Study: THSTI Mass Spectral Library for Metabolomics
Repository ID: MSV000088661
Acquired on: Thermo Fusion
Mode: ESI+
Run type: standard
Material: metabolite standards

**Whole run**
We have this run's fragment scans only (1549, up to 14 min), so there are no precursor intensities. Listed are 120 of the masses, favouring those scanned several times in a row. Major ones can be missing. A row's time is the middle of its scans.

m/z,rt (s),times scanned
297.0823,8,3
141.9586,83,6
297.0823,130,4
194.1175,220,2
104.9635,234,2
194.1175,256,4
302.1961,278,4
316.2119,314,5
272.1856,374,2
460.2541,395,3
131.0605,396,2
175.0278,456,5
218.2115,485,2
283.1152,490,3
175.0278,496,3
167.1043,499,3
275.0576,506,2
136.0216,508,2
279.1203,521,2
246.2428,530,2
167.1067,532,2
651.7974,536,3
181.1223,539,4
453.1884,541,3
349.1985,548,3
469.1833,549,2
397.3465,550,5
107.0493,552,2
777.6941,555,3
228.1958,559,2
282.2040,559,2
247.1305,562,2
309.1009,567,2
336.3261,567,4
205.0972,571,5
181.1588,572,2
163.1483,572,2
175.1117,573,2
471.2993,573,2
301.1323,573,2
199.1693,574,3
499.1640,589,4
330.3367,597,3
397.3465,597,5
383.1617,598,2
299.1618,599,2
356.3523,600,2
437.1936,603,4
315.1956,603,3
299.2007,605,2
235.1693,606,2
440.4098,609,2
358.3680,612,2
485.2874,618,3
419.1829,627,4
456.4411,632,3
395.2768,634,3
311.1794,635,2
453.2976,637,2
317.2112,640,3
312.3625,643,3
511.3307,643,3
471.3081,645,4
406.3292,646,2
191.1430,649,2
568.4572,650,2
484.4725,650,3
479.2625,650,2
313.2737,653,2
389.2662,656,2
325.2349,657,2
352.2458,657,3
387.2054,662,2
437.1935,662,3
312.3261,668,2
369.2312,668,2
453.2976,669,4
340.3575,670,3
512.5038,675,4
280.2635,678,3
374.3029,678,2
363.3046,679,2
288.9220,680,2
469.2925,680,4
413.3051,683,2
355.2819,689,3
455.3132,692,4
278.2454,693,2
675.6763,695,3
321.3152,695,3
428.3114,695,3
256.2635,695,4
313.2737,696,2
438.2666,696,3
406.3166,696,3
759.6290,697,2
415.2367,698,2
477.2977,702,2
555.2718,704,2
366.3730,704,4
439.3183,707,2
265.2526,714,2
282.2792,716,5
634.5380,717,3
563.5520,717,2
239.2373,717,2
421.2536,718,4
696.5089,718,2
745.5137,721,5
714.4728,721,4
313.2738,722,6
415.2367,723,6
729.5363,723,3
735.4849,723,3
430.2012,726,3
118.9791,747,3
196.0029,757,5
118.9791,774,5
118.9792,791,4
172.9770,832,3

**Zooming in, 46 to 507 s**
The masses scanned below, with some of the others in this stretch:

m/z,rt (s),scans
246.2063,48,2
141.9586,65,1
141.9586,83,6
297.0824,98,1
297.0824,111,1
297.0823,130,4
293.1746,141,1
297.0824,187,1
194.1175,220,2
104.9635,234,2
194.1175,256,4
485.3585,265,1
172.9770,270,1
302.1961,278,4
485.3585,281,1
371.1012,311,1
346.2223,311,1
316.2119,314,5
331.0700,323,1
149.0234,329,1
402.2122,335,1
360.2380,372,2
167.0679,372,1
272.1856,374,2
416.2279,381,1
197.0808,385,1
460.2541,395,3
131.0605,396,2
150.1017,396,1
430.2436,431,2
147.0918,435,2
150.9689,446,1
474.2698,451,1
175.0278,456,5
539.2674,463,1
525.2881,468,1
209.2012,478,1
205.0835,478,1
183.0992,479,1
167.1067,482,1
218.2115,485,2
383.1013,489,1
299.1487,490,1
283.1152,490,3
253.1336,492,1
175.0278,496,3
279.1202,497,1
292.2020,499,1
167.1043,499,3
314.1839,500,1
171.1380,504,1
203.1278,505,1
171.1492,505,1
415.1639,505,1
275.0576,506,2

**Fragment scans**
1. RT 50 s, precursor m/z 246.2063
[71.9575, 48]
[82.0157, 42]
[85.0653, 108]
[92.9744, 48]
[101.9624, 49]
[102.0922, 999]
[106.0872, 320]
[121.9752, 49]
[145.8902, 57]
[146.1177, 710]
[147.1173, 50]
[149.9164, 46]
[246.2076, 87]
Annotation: Ion C13H28NO3+, likely [M+H]+ of C13H27NO3; structure open. Confidence 0.96.
Candidates for C13H27NO3 [M+H]+, with the chance of each:
  CC1(C)CC(O)CC(C)(C)N1CCOCCO (in silico) 0.18
  CC1(C)CC(OCCO)CC(C)(C)N1CCO 0.05
  CC(C)(O)CON1C(C)(C)CC(O)CC1(C)C 0.03
  something else 0.74
Assigned peaks:
  85.0653 C5H9O+
  102.0922 C5H12NO+
  106.0872 C4H12NO2+
  146.1177 C7H16NO2+
  147.1173 C11H15+
  246.2076 precursor

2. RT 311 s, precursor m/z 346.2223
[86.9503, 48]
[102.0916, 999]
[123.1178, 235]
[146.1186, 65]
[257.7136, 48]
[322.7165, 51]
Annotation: Composition C17H32NO6+; not identified further. Confidence 0.93.
Assigned peaks:
  102.0916 C5H12NO+
  123.1178 C9H15+
  146.1186 C7H16NO2+

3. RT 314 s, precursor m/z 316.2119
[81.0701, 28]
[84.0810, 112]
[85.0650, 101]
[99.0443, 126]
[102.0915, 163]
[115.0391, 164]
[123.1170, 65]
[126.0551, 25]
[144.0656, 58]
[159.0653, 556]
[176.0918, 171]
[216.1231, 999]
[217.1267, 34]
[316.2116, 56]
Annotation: Tentatively COC(=O)CCC(=O)OCCN1C(C)(C)CC(O)CC1(C)C (C16H29NO5, [M+H]+). Confidence 0.66.
Candidates for C16H29NO5 [M+H]+, with the chance of each:
  COC(=O)CCC(=O)OCCN1C(C)(C)CC(O)CC1(C)C 0.66
  C=C(CC(=O)OC)OOCCN1C(C)(C)CC(O)CC1(C)C 0.06
  COC(=O)CCC(=O)OCCN1C(C)(C)CCC(O)C1(C)C 0.03
  something else 0.25
Assigned peaks:
  84.0810 C5H10N+
  85.0650 C5H9O+
  99.0443 C5H7O2+
  102.0915 C5H12NO+
  115.0391 C5H7O3+
  123.1170 C9H15+
  144.0656 C6H10NO3+
  159.0653 C7H11O4+
  176.0918 C7H14NO4+
  216.1231 C10H18NO4+
  316.2116 precursor

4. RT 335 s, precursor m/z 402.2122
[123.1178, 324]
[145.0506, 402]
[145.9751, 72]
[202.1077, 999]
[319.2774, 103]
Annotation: Ion C19H32NO8+, likely [M+H]+ of C19H31NO8; structure open. Confidence 0.91. Class: Carboxylic acids and derivatives. This scan alone may not settle the call.
Candidates for C19H31NO8 [M+H]+, with the chance of each:
  CC1(C)CC(OC(=O)CCC(=O)O)CC(C)(C)N1CCOC(=O)CCC(=O)O (in silico) 0.20
  something else 0.80
Assigned peaks:
  123.1178 C9H15+
  145.0506 C6H9O4+
  202.1077 C9H16NO4+

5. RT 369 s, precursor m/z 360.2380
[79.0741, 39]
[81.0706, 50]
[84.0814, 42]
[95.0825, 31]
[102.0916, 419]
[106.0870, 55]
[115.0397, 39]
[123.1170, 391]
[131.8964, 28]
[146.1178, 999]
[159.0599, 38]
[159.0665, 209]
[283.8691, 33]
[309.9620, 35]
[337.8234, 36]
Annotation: Ion C18H34NO6+, likely [M+H]+ of C18H33NO6; structure open. Confidence 0.97.
Candidates for C18H33NO6 [M+H]+, with the chance of each:
  COC(=O)CCC(=O)OC1CC(C)(C)N(OCC(C)(C)O)C(C)(C)C1 0.04
  CC(C)(O)CON1C(C)(C)CC(OC(=O)CCCC(=O)O)CC1(C)C 0.03
  CC1(C)CC(O)CC(C)(C)N1CCOCCOC(=O)CCCC(=O)O (in silico) 0.03
  something else 0.90
Assigned peaks:
  81.0706 C6H9+
  84.0814 C5H10N+
  102.0916 C5H12NO+
  106.0870 C4H12NO2+
  123.1170 C9H15+
  146.1178 C7H16NO2+
  159.0665 C7H11O4+

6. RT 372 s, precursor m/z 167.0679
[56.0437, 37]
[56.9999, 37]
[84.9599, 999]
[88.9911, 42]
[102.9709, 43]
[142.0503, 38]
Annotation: Ion formula probably C7H12NaO3+. Another ion of the same compound would help confirm this. Much of the strong signal is not assigned to this ion.

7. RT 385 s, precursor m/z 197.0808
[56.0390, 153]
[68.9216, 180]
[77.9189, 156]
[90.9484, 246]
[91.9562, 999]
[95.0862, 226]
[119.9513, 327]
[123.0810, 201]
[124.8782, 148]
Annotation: Ion C10H13O4+, likely [M+H]+ of C10H12O4; structure open. Much of the strong signal is not assigned to this ion.

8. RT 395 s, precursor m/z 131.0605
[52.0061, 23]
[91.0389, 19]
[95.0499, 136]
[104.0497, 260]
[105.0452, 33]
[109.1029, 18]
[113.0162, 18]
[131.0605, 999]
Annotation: Ion C8H7N2+, likely [M+H]+ of C8H6N2; structure open. Confidence 0.88.
Assigned peaks:
  104.0497 C7H6N+ (loss of HCN)
  105.0452 C6H5N2+ (loss of C2H2)
  131.0605 precursor

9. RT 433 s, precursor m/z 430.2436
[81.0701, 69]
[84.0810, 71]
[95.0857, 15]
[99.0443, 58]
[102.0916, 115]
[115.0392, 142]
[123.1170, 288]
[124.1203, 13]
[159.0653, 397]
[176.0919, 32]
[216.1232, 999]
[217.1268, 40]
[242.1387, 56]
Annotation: Composition C21H36NO8+; not identified further. Confidence 0.99. Class: Carboxylic acids and derivatives.
Assigned peaks:
  81.0701 C6H9+
  84.0810 C5H10N+
  99.0443 C5H7O2+
  102.0916 C5H12NO+
  115.0392 C5H7O3+
  123.1170 C9H15+
  159.0653 C7H11O4+
  216.1232 C10H18NO4+
  242.1387 C12H20NO4+

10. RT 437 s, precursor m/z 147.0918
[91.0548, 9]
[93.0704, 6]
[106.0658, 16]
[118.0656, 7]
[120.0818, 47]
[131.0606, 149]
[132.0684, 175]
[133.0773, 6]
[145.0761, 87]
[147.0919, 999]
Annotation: Putatively Dimethylbenzimidazole (C9H10N2, [M+H]+): Cc1cc2nc[nH]c2cc1C.
Assigned peaks:
  106.0658 C7H8N+ (loss of C2H3N)
  120.0818 C8H10N+ (loss of HCN)
  131.0606 C8H7N2+ (loss of CH4)
  132.0684 C8H8N2+•
  147.0919 precursor

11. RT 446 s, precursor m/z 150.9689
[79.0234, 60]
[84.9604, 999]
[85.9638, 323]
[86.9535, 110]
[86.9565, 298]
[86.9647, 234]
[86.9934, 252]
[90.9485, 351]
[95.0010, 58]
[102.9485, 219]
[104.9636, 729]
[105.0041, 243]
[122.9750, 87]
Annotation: Reads as inorganic or metal-containing ion. Confidence 0.80.

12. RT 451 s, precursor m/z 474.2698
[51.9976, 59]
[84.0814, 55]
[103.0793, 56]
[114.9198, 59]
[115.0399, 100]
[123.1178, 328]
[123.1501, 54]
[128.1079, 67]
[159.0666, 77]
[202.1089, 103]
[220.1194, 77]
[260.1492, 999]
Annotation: Composition C23H40NO9+; not identified further. Confidence 0.94. Class: Carboxylic acids and derivatives.
Assigned peaks:
  84.0814 C5H10N+
  115.0399 C5H7O3+
  123.1178 C9H15+
  128.1079 C7H14NO+
  202.1089 C9H16NO4+
  220.1194 C9H18NO5+
  260.1492 C12H22NO5+

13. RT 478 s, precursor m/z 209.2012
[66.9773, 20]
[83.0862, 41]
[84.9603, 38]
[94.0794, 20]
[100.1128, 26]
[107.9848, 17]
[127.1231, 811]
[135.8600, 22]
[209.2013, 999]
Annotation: Ion C13H25N2+, likely [M+H]+ of C13H24N2; structure open. Confidence 0.91.
Assigned peaks:
  83.0862 C6H11+
  127.1231 C7H15N2+ (loss of C6H10)
  209.2013 precursor

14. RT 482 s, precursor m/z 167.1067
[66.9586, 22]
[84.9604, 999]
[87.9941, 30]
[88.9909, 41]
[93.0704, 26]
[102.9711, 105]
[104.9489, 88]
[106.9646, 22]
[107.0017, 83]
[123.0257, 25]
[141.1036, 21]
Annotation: Ion formula probably C10H15O2+. Much of the strong signal is not assigned to this ion.

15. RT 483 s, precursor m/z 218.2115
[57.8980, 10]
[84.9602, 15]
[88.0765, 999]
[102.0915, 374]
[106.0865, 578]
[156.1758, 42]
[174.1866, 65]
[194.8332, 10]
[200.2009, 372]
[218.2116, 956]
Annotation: Composition C12H28NO2+; not identified further. Confidence 1.00.
Assigned peaks:
  156.1758 C10H22N+ (loss of C2H6O2)
  174.1866 C10H24NO+ (loss of C2H4O)
  200.2009 C12H26NO+ (loss of H2O)
  218.2116 precursor

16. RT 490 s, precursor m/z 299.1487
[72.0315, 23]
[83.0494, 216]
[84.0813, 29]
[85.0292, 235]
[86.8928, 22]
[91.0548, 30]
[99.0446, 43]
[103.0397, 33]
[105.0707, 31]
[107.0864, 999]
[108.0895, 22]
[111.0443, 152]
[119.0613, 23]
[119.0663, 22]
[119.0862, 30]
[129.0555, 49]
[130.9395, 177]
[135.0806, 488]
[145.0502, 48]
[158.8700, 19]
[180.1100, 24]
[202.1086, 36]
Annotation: Ion C15H23O6+, likely [M+H]+ of C15H22O6; structure open. Confidence 0.93.
Candidates for C15H22O6 [M+H]+, with the chance of each:
  Cc1ccc(C2OCC(O)C(C(O)C(O)CO)O2)cc1C 0.13
  Cc1ccc(C2OC(CO)C(O)C(C(O)CO)O2)cc1C 0.08
  Cc1ccc(C2OCC(O)C(C(O)C(O)CO)O2)c(C)c1 0.06
  something else 0.73
Assigned peaks:
  83.0494 C5H7O+
  85.0292 C4H5O2+
  99.0446 C5H7O2+
  107.0864 C8H11+
  111.0443 C6H7O2+
  129.0555 C6H9O3+
  135.0806 C9H11O+
  145.0502 C6H9O4+

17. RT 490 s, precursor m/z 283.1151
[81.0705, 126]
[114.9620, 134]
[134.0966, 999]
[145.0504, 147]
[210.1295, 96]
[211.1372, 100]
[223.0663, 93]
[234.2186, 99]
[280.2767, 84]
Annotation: Fragments with one fitting formula: 134.0966 C9H12N+, 81.0705 C6H9+. No formula scored well. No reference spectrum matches.

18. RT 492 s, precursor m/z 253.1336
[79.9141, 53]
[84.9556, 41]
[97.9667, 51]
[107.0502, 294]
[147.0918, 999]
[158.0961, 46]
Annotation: Ion C16H17N2O+, likely [M+H]+ of C16H16N2O; structure open. Confidence 0.93.
Candidates for C16H16N2O [M+H]+, with the chance of each:
  CCc1nc2ccccc2n1Cc1ccccc1O (in silico) 0.20
  4-[(2-ethylbenzimidazol-1-yl)methyl]phenol, CCc1nc2ccccc2n1Cc1ccc(O)cc1 0.06
  something else 0.74
Assigned peaks:
  107.0502 C7H7O+
  147.0918 C9H11N2+
  158.0961 C11H12N+ (loss of C5H5NO)

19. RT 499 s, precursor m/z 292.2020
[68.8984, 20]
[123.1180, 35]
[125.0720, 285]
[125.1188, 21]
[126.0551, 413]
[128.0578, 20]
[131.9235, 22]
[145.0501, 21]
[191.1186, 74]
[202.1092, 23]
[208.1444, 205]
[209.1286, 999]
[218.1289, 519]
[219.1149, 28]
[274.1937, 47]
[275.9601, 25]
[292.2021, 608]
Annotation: Ion C16H26N3O2+, likely [M+H]+ of C16H25N3O2; structure open. Confidence 0.97. Class: Organonitrogen compounds.
Assigned peaks:
  125.0720 C6H9N2O+
  126.0551 C6H8NO2+
  191.1186 C11H15N2O+
  208.1444 C11H18N3O+ (loss of C5H8O)
  209.1286 C11H17N2O2+ (loss of C5H9N)
  218.1289 C12H16N3O+ (loss of C4H10O)
  292.2021 precursor

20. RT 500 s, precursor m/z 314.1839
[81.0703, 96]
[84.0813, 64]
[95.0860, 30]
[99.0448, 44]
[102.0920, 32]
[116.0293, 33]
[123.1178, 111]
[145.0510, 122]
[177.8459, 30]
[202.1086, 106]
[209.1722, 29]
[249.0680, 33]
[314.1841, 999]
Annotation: Comes out with scan 19, and the two masses fit one molecule, C16H25N3O2, as [M+H]+ there and [M+Na]+ here. The ion is then C16H25N3NaO2+.
Assigned peaks:
  81.0703 C6H9+
  84.0813 C5H10N+
  95.0860 C7H11+
  99.0448 C5H7O2+
  102.0920 C5H12NO+
  123.1178 C9H15+
  145.0510 C7H8NNaO+•
  202.1086 C10H15N2NaO+•
  314.1841 precursor

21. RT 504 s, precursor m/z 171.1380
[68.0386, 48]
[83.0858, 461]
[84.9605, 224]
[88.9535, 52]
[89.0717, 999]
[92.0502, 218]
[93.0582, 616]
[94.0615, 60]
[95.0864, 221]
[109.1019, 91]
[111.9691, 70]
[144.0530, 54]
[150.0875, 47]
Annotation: Ion C10H19O2+, likely [M+H]+ of C10H18O2; structure open. Much of the strong signal is not assigned to this ion.

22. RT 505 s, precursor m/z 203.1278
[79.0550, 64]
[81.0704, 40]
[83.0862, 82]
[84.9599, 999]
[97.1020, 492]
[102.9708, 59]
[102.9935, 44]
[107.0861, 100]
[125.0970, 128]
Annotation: Composition C10H19O4+; not identified further. Much of the strong signal is not assigned to this ion.

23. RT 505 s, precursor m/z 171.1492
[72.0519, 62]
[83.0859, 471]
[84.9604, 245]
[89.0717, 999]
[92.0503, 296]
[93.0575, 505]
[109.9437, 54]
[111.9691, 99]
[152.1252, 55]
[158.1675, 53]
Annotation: Ion C9H19N2O+, likely [M+H]+ of C9H18N2O; structure open. Confidence 0.94.
Assigned peaks:
  83.0859 C6H11+ (loss of C3H8N2O)
  89.0717 C3H9N2O+ (loss of C6H10)
  92.0503 C6H6N+
  93.0575 C6H7N+•

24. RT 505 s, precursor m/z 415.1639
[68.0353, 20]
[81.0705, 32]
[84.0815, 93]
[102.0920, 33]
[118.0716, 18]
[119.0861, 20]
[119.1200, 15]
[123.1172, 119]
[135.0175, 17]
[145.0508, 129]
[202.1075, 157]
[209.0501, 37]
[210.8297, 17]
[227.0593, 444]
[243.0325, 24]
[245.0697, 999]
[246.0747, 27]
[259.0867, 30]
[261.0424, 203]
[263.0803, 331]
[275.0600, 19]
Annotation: Fragments with one fitting formula: 145.0508 C7H5N4+, 123.1172 C9H15+. No formula scored well. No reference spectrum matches.

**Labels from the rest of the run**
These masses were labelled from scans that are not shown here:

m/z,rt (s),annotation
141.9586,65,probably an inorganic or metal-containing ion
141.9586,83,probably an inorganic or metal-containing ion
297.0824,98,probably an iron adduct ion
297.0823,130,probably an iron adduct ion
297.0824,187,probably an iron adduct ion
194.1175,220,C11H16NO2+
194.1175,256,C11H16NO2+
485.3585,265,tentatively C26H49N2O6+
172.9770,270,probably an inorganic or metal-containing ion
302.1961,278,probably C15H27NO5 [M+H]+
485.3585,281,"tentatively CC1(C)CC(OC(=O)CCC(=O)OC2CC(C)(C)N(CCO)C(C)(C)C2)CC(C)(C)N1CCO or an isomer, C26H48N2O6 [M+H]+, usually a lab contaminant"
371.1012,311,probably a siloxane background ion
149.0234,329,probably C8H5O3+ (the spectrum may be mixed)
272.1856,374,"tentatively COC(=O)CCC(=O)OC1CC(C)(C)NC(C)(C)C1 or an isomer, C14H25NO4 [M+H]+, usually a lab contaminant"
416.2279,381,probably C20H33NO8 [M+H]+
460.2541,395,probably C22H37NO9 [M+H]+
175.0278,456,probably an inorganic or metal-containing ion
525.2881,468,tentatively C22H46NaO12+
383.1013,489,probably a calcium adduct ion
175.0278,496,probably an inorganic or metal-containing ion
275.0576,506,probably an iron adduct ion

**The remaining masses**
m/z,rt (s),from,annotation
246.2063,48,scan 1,probably C13H27NO3 [M+H]+
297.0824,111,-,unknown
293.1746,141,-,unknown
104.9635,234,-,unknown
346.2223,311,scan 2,C17H32NO6+
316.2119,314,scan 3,"tentatively COC(=O)CCC(=O)OCCN1C(C)(C)CC(O)CC1(C)C, C16H29NO5 [M+H]+, usually a lab contaminant"
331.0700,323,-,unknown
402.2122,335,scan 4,probably C19H31NO8 [M+H]+
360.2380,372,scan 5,probably C18H33NO6 [M+H]+
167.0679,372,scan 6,tentatively C7H12NaO3+ (the spectrum may be mixed)
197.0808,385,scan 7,probably C10H12O4 [M+H]+ (the spectrum may be mixed)
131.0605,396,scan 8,probably C8H6N2 [M+H]+
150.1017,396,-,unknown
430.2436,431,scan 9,C21H36NO8+
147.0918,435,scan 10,"putatively Dimethylbenzimidazole, C9H10N2 [M+H]+"
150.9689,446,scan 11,probably an inorganic or metal-containing ion
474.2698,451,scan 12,C23H40NO9+
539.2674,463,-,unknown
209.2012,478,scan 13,probably C13H24N2 [M+H]+
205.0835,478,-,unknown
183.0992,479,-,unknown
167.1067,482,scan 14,tentatively C10H15O2+ (the spectrum may be mixed)
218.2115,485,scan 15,C12H28NO2+
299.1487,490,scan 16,probably C15H22O6 [M+H]+
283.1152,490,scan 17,unknown
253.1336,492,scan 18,probably C16H16N2O [M+H]+
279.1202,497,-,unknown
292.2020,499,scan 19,probably C16H25N3O2 [M+H]+
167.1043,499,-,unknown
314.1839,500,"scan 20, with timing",probably [M+Na]+ of the molecule that gives 292.2020 (C16H25N3O2)
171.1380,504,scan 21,probably C10H18O2 [M+H]+ (the spectrum may be mixed)
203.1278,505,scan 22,probably C10H19O4+ (the spectrum may be mixed)
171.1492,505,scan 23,probably C9H18N2O [M+H]+
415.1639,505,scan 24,unknown

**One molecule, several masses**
- At 499 s, 2 masses probably come from one molecule, C16H25N3O2: 292.2020 [M+H]+ and 314.1839 [M+Na]+.